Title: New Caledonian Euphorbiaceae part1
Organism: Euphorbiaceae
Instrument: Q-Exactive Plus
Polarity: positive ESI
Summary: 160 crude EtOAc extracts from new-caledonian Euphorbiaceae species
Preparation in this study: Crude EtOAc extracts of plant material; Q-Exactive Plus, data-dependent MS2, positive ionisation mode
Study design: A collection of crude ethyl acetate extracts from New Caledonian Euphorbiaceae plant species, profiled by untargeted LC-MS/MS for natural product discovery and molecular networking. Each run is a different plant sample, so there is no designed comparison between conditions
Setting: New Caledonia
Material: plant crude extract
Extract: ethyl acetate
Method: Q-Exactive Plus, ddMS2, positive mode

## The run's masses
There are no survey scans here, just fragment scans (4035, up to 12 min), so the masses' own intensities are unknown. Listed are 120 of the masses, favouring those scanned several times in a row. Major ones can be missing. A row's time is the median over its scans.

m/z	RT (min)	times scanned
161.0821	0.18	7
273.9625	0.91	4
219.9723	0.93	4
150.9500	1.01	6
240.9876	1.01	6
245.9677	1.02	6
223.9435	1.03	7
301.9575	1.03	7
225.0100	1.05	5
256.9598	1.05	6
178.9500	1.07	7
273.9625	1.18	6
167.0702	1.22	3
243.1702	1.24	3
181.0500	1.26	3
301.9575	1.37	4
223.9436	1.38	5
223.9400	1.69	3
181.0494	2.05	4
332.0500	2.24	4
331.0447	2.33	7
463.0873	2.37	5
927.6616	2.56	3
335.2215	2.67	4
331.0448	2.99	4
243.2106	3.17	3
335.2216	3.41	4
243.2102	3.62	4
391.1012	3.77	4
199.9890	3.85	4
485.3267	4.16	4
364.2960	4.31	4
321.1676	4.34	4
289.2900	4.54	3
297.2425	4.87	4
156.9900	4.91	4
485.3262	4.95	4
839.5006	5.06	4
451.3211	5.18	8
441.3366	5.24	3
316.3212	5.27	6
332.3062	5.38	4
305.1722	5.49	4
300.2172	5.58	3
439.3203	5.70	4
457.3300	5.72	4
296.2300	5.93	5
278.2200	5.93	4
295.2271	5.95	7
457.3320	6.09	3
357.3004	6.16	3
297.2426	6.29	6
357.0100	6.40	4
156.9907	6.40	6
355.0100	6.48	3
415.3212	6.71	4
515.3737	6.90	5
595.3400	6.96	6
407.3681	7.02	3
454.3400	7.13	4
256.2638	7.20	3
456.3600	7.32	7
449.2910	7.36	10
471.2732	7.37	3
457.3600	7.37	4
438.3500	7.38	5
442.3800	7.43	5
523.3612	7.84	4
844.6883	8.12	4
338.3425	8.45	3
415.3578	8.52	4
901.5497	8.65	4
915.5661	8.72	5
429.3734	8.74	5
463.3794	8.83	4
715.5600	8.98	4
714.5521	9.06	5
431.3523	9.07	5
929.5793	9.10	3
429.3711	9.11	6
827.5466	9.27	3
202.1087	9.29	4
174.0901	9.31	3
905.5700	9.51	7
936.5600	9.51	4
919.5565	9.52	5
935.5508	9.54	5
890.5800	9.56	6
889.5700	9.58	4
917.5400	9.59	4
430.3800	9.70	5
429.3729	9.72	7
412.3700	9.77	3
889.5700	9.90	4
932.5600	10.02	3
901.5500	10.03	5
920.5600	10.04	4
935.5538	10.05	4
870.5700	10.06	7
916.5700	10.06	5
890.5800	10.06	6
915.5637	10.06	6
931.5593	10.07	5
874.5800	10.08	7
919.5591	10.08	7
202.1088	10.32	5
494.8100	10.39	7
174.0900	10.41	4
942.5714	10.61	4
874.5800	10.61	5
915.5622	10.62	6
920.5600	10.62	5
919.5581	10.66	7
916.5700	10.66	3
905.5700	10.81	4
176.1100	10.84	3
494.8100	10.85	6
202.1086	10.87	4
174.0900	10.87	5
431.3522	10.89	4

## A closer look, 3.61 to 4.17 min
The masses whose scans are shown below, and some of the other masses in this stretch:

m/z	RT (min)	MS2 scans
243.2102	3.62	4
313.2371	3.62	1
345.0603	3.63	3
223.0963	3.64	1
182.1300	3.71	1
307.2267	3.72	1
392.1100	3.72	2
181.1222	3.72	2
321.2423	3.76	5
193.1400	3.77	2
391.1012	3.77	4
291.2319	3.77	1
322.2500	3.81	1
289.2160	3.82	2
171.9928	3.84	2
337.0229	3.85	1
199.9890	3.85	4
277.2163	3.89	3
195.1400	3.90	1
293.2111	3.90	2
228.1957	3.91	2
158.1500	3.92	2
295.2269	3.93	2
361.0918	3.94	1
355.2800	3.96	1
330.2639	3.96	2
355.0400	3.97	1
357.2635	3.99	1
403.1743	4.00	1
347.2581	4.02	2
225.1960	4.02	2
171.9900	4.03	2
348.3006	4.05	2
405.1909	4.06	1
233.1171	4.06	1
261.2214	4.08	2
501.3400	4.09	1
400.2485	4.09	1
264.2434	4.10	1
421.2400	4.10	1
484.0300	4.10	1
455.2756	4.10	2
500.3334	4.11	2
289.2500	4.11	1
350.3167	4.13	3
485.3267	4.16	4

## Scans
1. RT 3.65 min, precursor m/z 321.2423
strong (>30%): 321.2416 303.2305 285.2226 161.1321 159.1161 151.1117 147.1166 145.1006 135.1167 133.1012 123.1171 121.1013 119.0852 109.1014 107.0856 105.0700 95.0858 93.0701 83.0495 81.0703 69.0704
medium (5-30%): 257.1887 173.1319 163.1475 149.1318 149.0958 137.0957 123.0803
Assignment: Formula C20H32O3, ion [M+H]+. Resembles 5-(1,2,4a,5-tetramethyl-7-oxo-3,4,8,8a-tetrahydro-2H-naphthalen-1-yl)-3-methylpentanoic acid (CC1=CC(=O)CC2C1(C)CCC(C)C2(C)CCC(C)CC(=O)O) but not peak for peak; possibly an isomer. Could also be 6-Oxocativic acid (CC1=CC(=O)C2C(C)(C)CCCC2(C)C1CCC(C)CC(=O)O). Compound class: Lipids and lipid-like molecules / Prenol lipids.
Fragment ions: 69.0704 C5H9+; 81.0703 C6H9+; 83.0495 C5H7O+; 93.0701 C7H9+; 95.0858 C7H11+; 105.0700 C8H9+; 107.0856 C8H11+; 109.1014 C8H13+; 119.0852 C9H11+; 123.0803 C8H11O+; 137.0957 C9H13O+; 145.1006 C11H13+; 149.0958 C10H13O+; 149.1318 C11H17+; 151.1117 C10H15O+; 159.1161 C12H15+; 161.1321 C12H17+; 163.1475 C12H19+; 173.1319 C13H17+; 285.2226 C20H29O+ loss of 2 H2O; 321.2416 precursor

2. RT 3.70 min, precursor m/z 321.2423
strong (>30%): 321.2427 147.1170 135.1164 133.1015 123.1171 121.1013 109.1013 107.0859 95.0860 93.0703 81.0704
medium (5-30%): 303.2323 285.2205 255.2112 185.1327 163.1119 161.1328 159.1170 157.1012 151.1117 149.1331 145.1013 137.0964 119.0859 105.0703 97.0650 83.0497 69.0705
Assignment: [M+H]+ of C20H32O3. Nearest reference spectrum 6-Oxocativic acid, CC1=CC(=O)C2C(C)(C)CCCC2(C)C1CCC(C)CC(=O)O; the fit is partial, so an isomer is as likely. Ambiguous: CC1=C(CCC(C)CC(=O)O)C2(C)CCCC(C)(C)C2C(=O)C1 fits too. Class: Lipids and lipid-like molecules / Prenol lipids.
Fragment ions: 81.0704 C6H9+; 93.0703 C7H9+; 95.0860 C7H11+; 97.0650 C6H9O+; 105.0703 C8H9+; 107.0859 C8H11+; 109.1013 C8H13+; 119.0859 C9H11+; 137.0964 C9H13O+; 145.1013 C11H13+; 149.1331 C11H17+; 151.1117 C10H15O+; 159.1170 C12H15+; 161.1328 C12H17+; 163.1119 C11H15O+; 285.2205 C20H29O+ loss of 2 H2O; 303.2323 C20H31O2+ loss of H2O; 321.2427 precursor

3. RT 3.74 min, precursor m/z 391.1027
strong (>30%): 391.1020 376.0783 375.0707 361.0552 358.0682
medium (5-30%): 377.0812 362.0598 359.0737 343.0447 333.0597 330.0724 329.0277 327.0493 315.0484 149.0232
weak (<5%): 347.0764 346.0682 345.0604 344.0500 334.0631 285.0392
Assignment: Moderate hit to 5,7-dihydroxy-2-(3-hydroxy-4,5-dimethoxyphenyl)-3,6-dimethoxy-4H-chromen-4-one, COc1cc(-c2oc3cc(O)c(OC)c(O)c3c(=O)c2OC)cc(O)c1OC; C19H18O9 as [M+H]+. The formula is firmer than the structure. Belongs to Flavonoids.
Fragment ions: 149.0232 C8H5O3+; 285.0392 C15H9O6+; 327.0493 C17H11O7+; 333.0597 C16H13O8+ loss of C3H6O; 343.0447 C17H11O8+; 345.0604 C17H13O8+ loss of C2H6O; 347.0764 C17H15O8+ loss of C2H4O; 358.0682 C18H14O8+•; 361.0552 C17H13O9+ loss of C2H6; 375.0707 C18H15O9+ loss of CH4; 376.0783 C18H16O9+•; 391.1020 precursor

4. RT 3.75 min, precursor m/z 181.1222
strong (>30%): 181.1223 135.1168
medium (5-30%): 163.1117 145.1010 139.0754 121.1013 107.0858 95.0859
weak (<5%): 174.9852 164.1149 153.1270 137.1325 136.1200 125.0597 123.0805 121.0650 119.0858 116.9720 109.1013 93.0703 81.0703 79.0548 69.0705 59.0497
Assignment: [M+H]+ of Dihydroactinidiolide (C11H16O2); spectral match. C1CCC2(C)OC(=O)C=C2C1(C)C. Class: Organoheterocyclic compounds / Benzofurans.
Fragment ions: 59.0497 C3H7O+; 69.0705 C5H9+; 79.0548 C6H7+; 81.0703 C6H9+; 93.0703 C7H9+ loss of C4H8O2; 95.0859 C7H11+ loss of C4H6O2; 107.0858 C8H11+ loss of C3H6O2; 109.1013 C8H13+ loss of C3H4O2; 119.0858 C9H11+ loss of C2H6O2; 121.0650 C8H9O+ loss of C3H8O; 123.0805 C8H11O+ loss of C3H6O; 125.0597 C7H9O2+ loss of C4H8; 137.1325 C10H17+ loss of CO2; 139.0754 C8H11O2+ loss of C3H6; 145.1010 C11H13+ loss of 2 H2O; 153.1270 C10H17O+ loss of CO; 163.1117 C11H15O+ loss of H2O; 181.1223 precursor

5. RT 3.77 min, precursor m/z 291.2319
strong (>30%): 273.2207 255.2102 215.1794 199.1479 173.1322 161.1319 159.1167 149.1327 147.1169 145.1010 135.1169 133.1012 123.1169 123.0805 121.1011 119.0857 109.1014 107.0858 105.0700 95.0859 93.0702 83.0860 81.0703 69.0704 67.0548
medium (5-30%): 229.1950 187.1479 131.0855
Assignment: Formula C19H30O2, ion [M+H]+. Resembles Androsterone (CC12CCC3C(CCC4CC(O)CCC43C)C1CCC2=O) but not peak for peak; possibly an isomer. Alternative with the same formula: Dihydrotestosterone (CC12CCC3C(CCC4CC(=O)CCC43C)C1CCC2O). Compound class: Steroids and steroid derivatives.
Fragment ions: 67.0548 C5H7+; 69.0704 C5H9+; 81.0703 C6H9+; 83.0860 C6H11+; 93.0702 C7H9+; 95.0859 C7H11+; 105.0700 C8H9+; 107.0858 C8H11+; 109.1014 C8H13+; 119.0857 C9H11+; 123.0805 C8H11O+; 131.0855 C10H11+; 145.1010 C11H13+; 149.1327 C11H17+; 159.1167 C12H15+; 161.1319 C12H17+; 173.1322 C13H17+; 187.1479 C14H19+; 215.1794 C16H23+ loss of C3H8O2; 255.2102 C19H27+ loss of 2 H2O; 273.2207 C19H29O+ loss of H2O

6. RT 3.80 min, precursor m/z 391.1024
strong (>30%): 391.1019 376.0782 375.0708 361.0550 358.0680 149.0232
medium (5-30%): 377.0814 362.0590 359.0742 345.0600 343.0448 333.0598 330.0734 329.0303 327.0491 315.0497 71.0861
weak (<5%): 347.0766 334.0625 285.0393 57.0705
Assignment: C19H18O9, [M+H]+: 5,7-dihydroxy-2-(3-hydroxy-4,5-dimethoxyphenyl)-3,6-dimethoxy-4H-chromen-4-one or an isomer (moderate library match). COc1cc(-c2oc3cc(O)c(OC)c(O)c3c(=O)c2OC)cc(O)c1OC. Compound class: Phenylpropanoids and polyketides / Flavonoids.
Fragment ions: 149.0232 C8H5O3+; 285.0393 C15H9O6+; 315.0497 C16H11O7+ loss of C3H8O2; 327.0491 C17H11O7+; 329.0303 C16H9O8+; 333.0598 C16H13O8+ loss of C3H6O; 343.0448 C17H11O8+; 345.0600 C17H13O8+ loss of C2H6O; 347.0766 C17H15O8+ loss of C2H4O; 358.0680 C18H14O8+•; 361.0550 C17H13O9+ loss of C2H6; 375.0708 C18H15O9+ loss of CH4; 376.0782 C18H16O9+•; 391.1019 precursor

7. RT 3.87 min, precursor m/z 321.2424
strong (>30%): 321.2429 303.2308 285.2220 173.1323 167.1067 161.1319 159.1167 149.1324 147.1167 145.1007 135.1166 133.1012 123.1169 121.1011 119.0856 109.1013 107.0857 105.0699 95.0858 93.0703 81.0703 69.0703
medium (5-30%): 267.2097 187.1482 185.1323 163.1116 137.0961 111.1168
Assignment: Level 3: C20H32O3 | [M+H]+ | 6-Oxocativic acid or isomer | CC1=CC(=O)C2C(C)(C)CCCC2(C)C1CCC(C)CC(=O)O Ambiguous: CC1=C(CCC(C)CC(=O)O)C2(C)CCCC(C)(C)C2C(=O)C1 fits too. Belongs to Lipids and lipid-like molecules / Prenol lipids.
Fragment ions: 81.0703 C6H9+; 93.0703 C7H9+; 95.0858 C7H11+; 105.0699 C8H9+; 107.0857 C8H11+; 109.1013 C8H13+; 111.1168 C8H15+; 119.0856 C9H11+; 137.0961 C9H13O+; 145.1007 C11H13+; 149.1324 C11H17+; 159.1167 C12H15+; 161.1319 C12H17+; 163.1116 C11H15O+; 173.1323 C13H17+; 187.1482 C14H19+; 285.2220 C20H29O+ loss of 2 H2O; 321.2429 precursor

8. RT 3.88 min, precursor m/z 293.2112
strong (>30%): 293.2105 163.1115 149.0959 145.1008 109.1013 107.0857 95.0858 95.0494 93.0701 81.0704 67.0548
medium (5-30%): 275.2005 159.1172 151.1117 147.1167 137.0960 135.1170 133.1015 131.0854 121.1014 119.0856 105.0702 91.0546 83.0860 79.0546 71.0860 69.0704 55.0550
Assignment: [M+H-H2O]+ of FA 18:3;O2, C18H30O4; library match, given at the level the spectrum supports. (fatty acid).
Fragment ions: 55.0550 C4H7+; 67.0548 C5H7+; 69.0704 C5H9+; 71.0860 C5H11+; 79.0546 C6H7+; 81.0704 C6H9+; 83.0860 C6H11+; 91.0546 C7H7+; 93.0701 C7H9+; 95.0494 C6H7O+; 95.0858 C7H11+; 105.0702 C8H9+; 107.0857 C8H11+; 109.1013 C8H13+; 119.0856 C9H11+; 131.0854 C10H11+; 137.0960 C9H13O+; 145.1008 C11H13+; 149.0959 C10H13O+; 159.1172 C12H15+; 163.1115 C11H15O+; 275.2005 C18H27O2+ loss of H2O; 293.2105 precursor

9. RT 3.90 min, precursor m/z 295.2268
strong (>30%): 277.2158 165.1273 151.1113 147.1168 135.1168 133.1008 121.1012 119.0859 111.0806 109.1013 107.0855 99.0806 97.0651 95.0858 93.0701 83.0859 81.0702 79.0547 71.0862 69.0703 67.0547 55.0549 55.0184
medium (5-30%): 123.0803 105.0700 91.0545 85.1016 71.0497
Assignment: Level 4: C18H30O3 | [M+H]+.
Fragment ions: 55.0184 C3H3O+; 55.0549 C4H7+; 67.0547 C5H7+; 69.0703 C5H9+; 71.0497 C4H7O+; 71.0862 C5H11+; 79.0547 C6H7+; 81.0702 C6H9+; 83.0859 C6H11+; 85.1016 C6H13+; 91.0545 C7H7+; 93.0701 C7H9+; 95.0858 C7H11+; 97.0651 C6H9O+; 99.0806 C6H11O+; 105.0700 C8H9+; 107.0855 C8H11+; 109.1013 C8H13+; 111.0806 C7H11O+; 119.0859 C9H11+; 123.0803 C8H11O+; 151.1113 C10H15O+; 165.1273 C11H17O+; 277.2158 C18H29O2+ loss of H2O

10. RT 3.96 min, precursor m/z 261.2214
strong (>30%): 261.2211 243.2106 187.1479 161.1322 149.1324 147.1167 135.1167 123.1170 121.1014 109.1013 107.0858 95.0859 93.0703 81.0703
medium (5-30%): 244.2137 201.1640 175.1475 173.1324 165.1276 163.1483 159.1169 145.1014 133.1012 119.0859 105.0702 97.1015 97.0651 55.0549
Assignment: [M+H-H2O]+ of FA 18:3, C18H30O2; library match, given at the level the spectrum supports. Double-bond position and branching are not determined. (fatty acid).
Fragment ions: 55.0549 C4H7+; 81.0703 C6H9+; 93.0703 C7H9+; 95.0859 C7H11+; 97.0651 C6H9O+; 105.0702 C8H9+; 107.0858 C8H11+; 109.1013 C8H13+; 119.0859 C9H11+; 145.1014 C11H13+; 149.1324 C11H17+; 159.1169 C12H15+; 161.1322 C12H17+; 163.1483 C12H19+ loss of C6H10O; 173.1324 C13H17+ loss of C5H12O; 175.1475 C13H19+ loss of C5H10O; 187.1479 C14H19+ loss of C4H10O; 201.1640 C15H21+ loss of C3H8O; 243.2106 C18H27+ loss of H2O; 261.2211 precursor

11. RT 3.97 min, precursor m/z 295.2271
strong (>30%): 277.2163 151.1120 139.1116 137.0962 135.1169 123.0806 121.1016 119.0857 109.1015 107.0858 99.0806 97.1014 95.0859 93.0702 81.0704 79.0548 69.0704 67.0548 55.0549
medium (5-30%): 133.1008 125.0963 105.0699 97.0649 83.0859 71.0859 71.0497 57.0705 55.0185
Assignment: [M+H]+ of FA 18:3;O, C18H30O3; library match, given at the level the spectrum supports. Compound class: fatty acid.
Fragment ions: 55.0549 C4H7+; 57.0705 C4H9+; 67.0548 C5H7+; 69.0704 C5H9+; 71.0497 C4H7O+; 71.0859 C5H11+; 79.0548 C6H7+; 81.0704 C6H9+; 83.0859 C6H11+; 93.0702 C7H9+; 95.0859 C7H11+; 97.0649 C6H9O+; 97.1014 C7H13+; 99.0806 C6H11O+; 105.0699 C8H9+; 107.0858 C8H11+; 109.1015 C8H13+; 119.0857 C9H11+; 123.0806 C8H11O+; 125.0963 C8H13O+; 137.0962 C9H13O+; 151.1120 C10H15O+; 277.2163 C18H29O2+ loss of H2O

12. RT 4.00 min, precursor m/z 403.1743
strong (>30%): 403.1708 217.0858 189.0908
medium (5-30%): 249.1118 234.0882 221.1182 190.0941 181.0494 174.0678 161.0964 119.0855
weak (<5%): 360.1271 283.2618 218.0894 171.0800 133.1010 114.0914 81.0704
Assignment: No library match. No confident formula. Small ions: 119.0855 C9H11+.

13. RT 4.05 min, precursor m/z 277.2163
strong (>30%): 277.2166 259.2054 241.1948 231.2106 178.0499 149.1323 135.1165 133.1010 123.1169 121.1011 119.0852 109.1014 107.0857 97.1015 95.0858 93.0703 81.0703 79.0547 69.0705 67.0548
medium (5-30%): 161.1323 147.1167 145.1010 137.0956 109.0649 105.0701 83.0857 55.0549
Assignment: FA 18:3;O, C18H30O3, [M+H-H2O]+ (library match). The places of the oxygens and of any double bond are not determined. Belongs to fatty acid.
Fragment ions: 55.0549 C4H7+; 67.0548 C5H7+; 69.0705 C5H9+; 79.0547 C6H7+; 81.0703 C6H9+; 83.0857 C6H11+; 93.0703 C7H9+; 95.0858 C7H11+; 97.1015 C7H13+; 105.0701 C8H9+; 107.0857 C8H11+; 109.1014 C8H13+; 119.0852 C9H11+; 137.0956 C9H13O+; 145.1010 C11H13+; 149.1323 C11H17+; 161.1323 C12H17+; 259.2054 C18H27O+ loss of H2O; 277.2166 precursor

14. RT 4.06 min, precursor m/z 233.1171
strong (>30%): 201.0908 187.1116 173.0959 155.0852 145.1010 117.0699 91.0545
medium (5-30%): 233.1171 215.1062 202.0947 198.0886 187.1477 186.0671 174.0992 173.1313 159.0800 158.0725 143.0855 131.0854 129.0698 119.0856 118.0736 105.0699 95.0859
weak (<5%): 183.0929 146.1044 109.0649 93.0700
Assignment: [M+H]+ of C14H16O3. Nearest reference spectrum Dihydrokavain, COC1=CC(=O)OC(CCc2ccccc2)C1; the fit is partial, so an isomer is as likely. (Phenylpropanoids and polyketides > Kavalactones).
Fragment ions: 91.0545 C7H7+; 95.0859 C7H11+; 105.0699 C8H9+; 109.0649 C7H9O+; 117.0699 C9H9+; 119.0856 C9H11+; 129.0698 C10H9+; 131.0854 C10H11+; 145.1010 C11H13+ loss of C3H4O3; 155.0852 C12H11+ loss of C2H6O3; 159.0800 C11H11O+ loss of C3H6O2; 173.0959 C12H13O+ loss of C2H4O2; 187.1116 C13H15O+ loss of CH2O2; 201.0908 C13H13O2+ loss of CH4O; 215.1062 C14H15O2+ loss of H2O; 233.1171 precursor

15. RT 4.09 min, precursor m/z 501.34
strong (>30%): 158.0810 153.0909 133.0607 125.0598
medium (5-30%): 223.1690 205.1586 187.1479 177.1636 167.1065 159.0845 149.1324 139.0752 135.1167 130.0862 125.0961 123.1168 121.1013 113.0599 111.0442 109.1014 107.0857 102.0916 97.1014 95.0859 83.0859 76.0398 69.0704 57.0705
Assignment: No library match. No confident formula. Small ions: 149.1324 C11H17+, 125.0961 C8H13O+, 125.0598 C7H9O2+, 113.0599 C6H9O2+, 111.0442 C6H7O2+, 109.1014 C8H13+, 107.0857 C8H11+, 102.0916 C5H12NO+, 97.1014 C7H13+, 95.0859 C7H11+, 83.0859 C6H11+, 76.0398 C2H6NO2+, 69.0704 C5H9+, 57.0705 C4H9+.

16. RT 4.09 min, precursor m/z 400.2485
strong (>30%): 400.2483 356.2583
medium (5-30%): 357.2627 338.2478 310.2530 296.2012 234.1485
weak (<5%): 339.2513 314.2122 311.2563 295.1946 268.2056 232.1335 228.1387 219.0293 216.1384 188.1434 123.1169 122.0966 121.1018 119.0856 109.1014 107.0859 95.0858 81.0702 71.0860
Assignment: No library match. No confident formula. Small ions: 122.0966 C8H12N+, 119.0856 C9H11+, 109.1014 C8H13+, 107.0859 C8H11+, 95.0858 C7H11+.

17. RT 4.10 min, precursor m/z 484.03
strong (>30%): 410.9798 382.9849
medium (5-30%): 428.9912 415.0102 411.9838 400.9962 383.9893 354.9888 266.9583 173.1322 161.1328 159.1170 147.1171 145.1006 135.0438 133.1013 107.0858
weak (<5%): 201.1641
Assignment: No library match. No confident formula. Small ions: 173.1322 C13H17+, 161.1328 C12H17+, 159.1170 C12H15+, 107.0858 C8H11+.

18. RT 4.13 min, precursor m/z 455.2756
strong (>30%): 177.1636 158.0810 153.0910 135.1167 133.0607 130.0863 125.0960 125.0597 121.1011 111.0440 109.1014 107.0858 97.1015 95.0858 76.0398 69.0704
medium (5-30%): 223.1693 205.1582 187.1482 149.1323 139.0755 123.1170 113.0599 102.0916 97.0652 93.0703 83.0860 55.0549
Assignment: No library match. No confident formula. Small ions: 149.1323 C11H17+, 130.0863 C6H12NO2+, 125.0597 C7H9O2+, 113.0599 C6H9O2+, 111.0440 C6H7O2+, 109.1014 C8H13+, 107.0858 C8H11+, 102.0916 C5H12NO+, 97.1015 C7H13+, 97.0652 C6H9O+, 95.0858 C7H11+, 93.0703 C7H9+, 83.0860 C6H11+, 76.0398 C2H6NO2+, 69.0704 C5H9+, 55.0549 C4H7+.

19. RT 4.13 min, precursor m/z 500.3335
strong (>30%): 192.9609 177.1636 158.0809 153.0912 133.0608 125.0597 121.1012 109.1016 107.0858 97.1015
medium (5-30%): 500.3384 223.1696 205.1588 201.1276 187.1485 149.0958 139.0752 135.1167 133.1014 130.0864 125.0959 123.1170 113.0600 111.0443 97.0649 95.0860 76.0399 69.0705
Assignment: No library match. No confident formula. Small ions: 130.0864 C6H12NO2+, 125.0597 C7H9O2+, 113.0600 C6H9O2+, 111.0443 C6H7O2+, 109.1016 C8H13+, 107.0858 C8H11+, 97.1015 C7H13+, 97.0649 C6H9O+, 95.0860 C7H11+, 76.0399 C2H6NO2+, 69.0705 C5H9+.

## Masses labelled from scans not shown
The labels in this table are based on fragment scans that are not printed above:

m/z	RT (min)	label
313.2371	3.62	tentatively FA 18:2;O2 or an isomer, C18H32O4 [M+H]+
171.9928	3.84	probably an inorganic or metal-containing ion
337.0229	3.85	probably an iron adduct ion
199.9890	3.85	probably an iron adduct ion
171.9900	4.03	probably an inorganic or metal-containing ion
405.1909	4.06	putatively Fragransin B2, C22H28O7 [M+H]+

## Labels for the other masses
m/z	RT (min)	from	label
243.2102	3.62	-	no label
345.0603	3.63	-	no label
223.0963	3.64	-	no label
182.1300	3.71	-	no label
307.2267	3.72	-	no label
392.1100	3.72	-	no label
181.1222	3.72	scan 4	putatively Dihydroactinidiolide, C11H16O2 [M+H]+
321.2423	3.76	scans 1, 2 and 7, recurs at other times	tentatively 5-(1,2,4a,5-tetramethyl-7-oxo-3,4,8,8a-tetrahydro-2H-naphthalen-1-yl)-3-methylpentanoic acid or an isomer, C20H32O3 [M+H]+ (perhaps background, or a peak's tail)
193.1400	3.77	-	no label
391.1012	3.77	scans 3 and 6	tentatively 5,7-dihydroxy-2-(3-hydroxy-4,5-dimethoxyphenyl)-3,6-dimethoxy-4H-chromen-4-one or an isomer, C19H18O9 [M+H]+
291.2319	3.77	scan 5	tentatively Androsterone or an isomer, C19H30O2 [M+H]+
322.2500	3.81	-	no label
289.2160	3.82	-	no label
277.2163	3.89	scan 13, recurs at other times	putatively FA 18:3;O, C18H30O3 [M+H-H2O]+ (perhaps background, or a peak's tail)
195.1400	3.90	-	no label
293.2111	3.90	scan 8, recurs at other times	putatively FA 18:3;O2, C18H30O4 [M+H-H2O]+ (perhaps background, or a peak's tail)
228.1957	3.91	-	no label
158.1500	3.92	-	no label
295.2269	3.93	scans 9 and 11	putatively FA 18:3;O, C18H30O3 [M+H]+
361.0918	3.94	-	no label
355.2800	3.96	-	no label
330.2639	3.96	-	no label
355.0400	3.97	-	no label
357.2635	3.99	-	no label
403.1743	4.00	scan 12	no label
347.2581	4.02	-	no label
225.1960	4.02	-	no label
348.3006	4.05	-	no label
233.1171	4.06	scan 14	tentatively Dihydrokavain or an isomer, C14H16O3 [M+H]+
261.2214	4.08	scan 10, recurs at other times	putatively FA 18:3, C18H30O2 [M+H-H2O]+ (perhaps background, or a peak's tail)
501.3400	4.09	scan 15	no label
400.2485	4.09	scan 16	no label
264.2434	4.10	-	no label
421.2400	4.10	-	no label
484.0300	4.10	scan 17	no label
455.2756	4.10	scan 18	no label
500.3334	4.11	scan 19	no label
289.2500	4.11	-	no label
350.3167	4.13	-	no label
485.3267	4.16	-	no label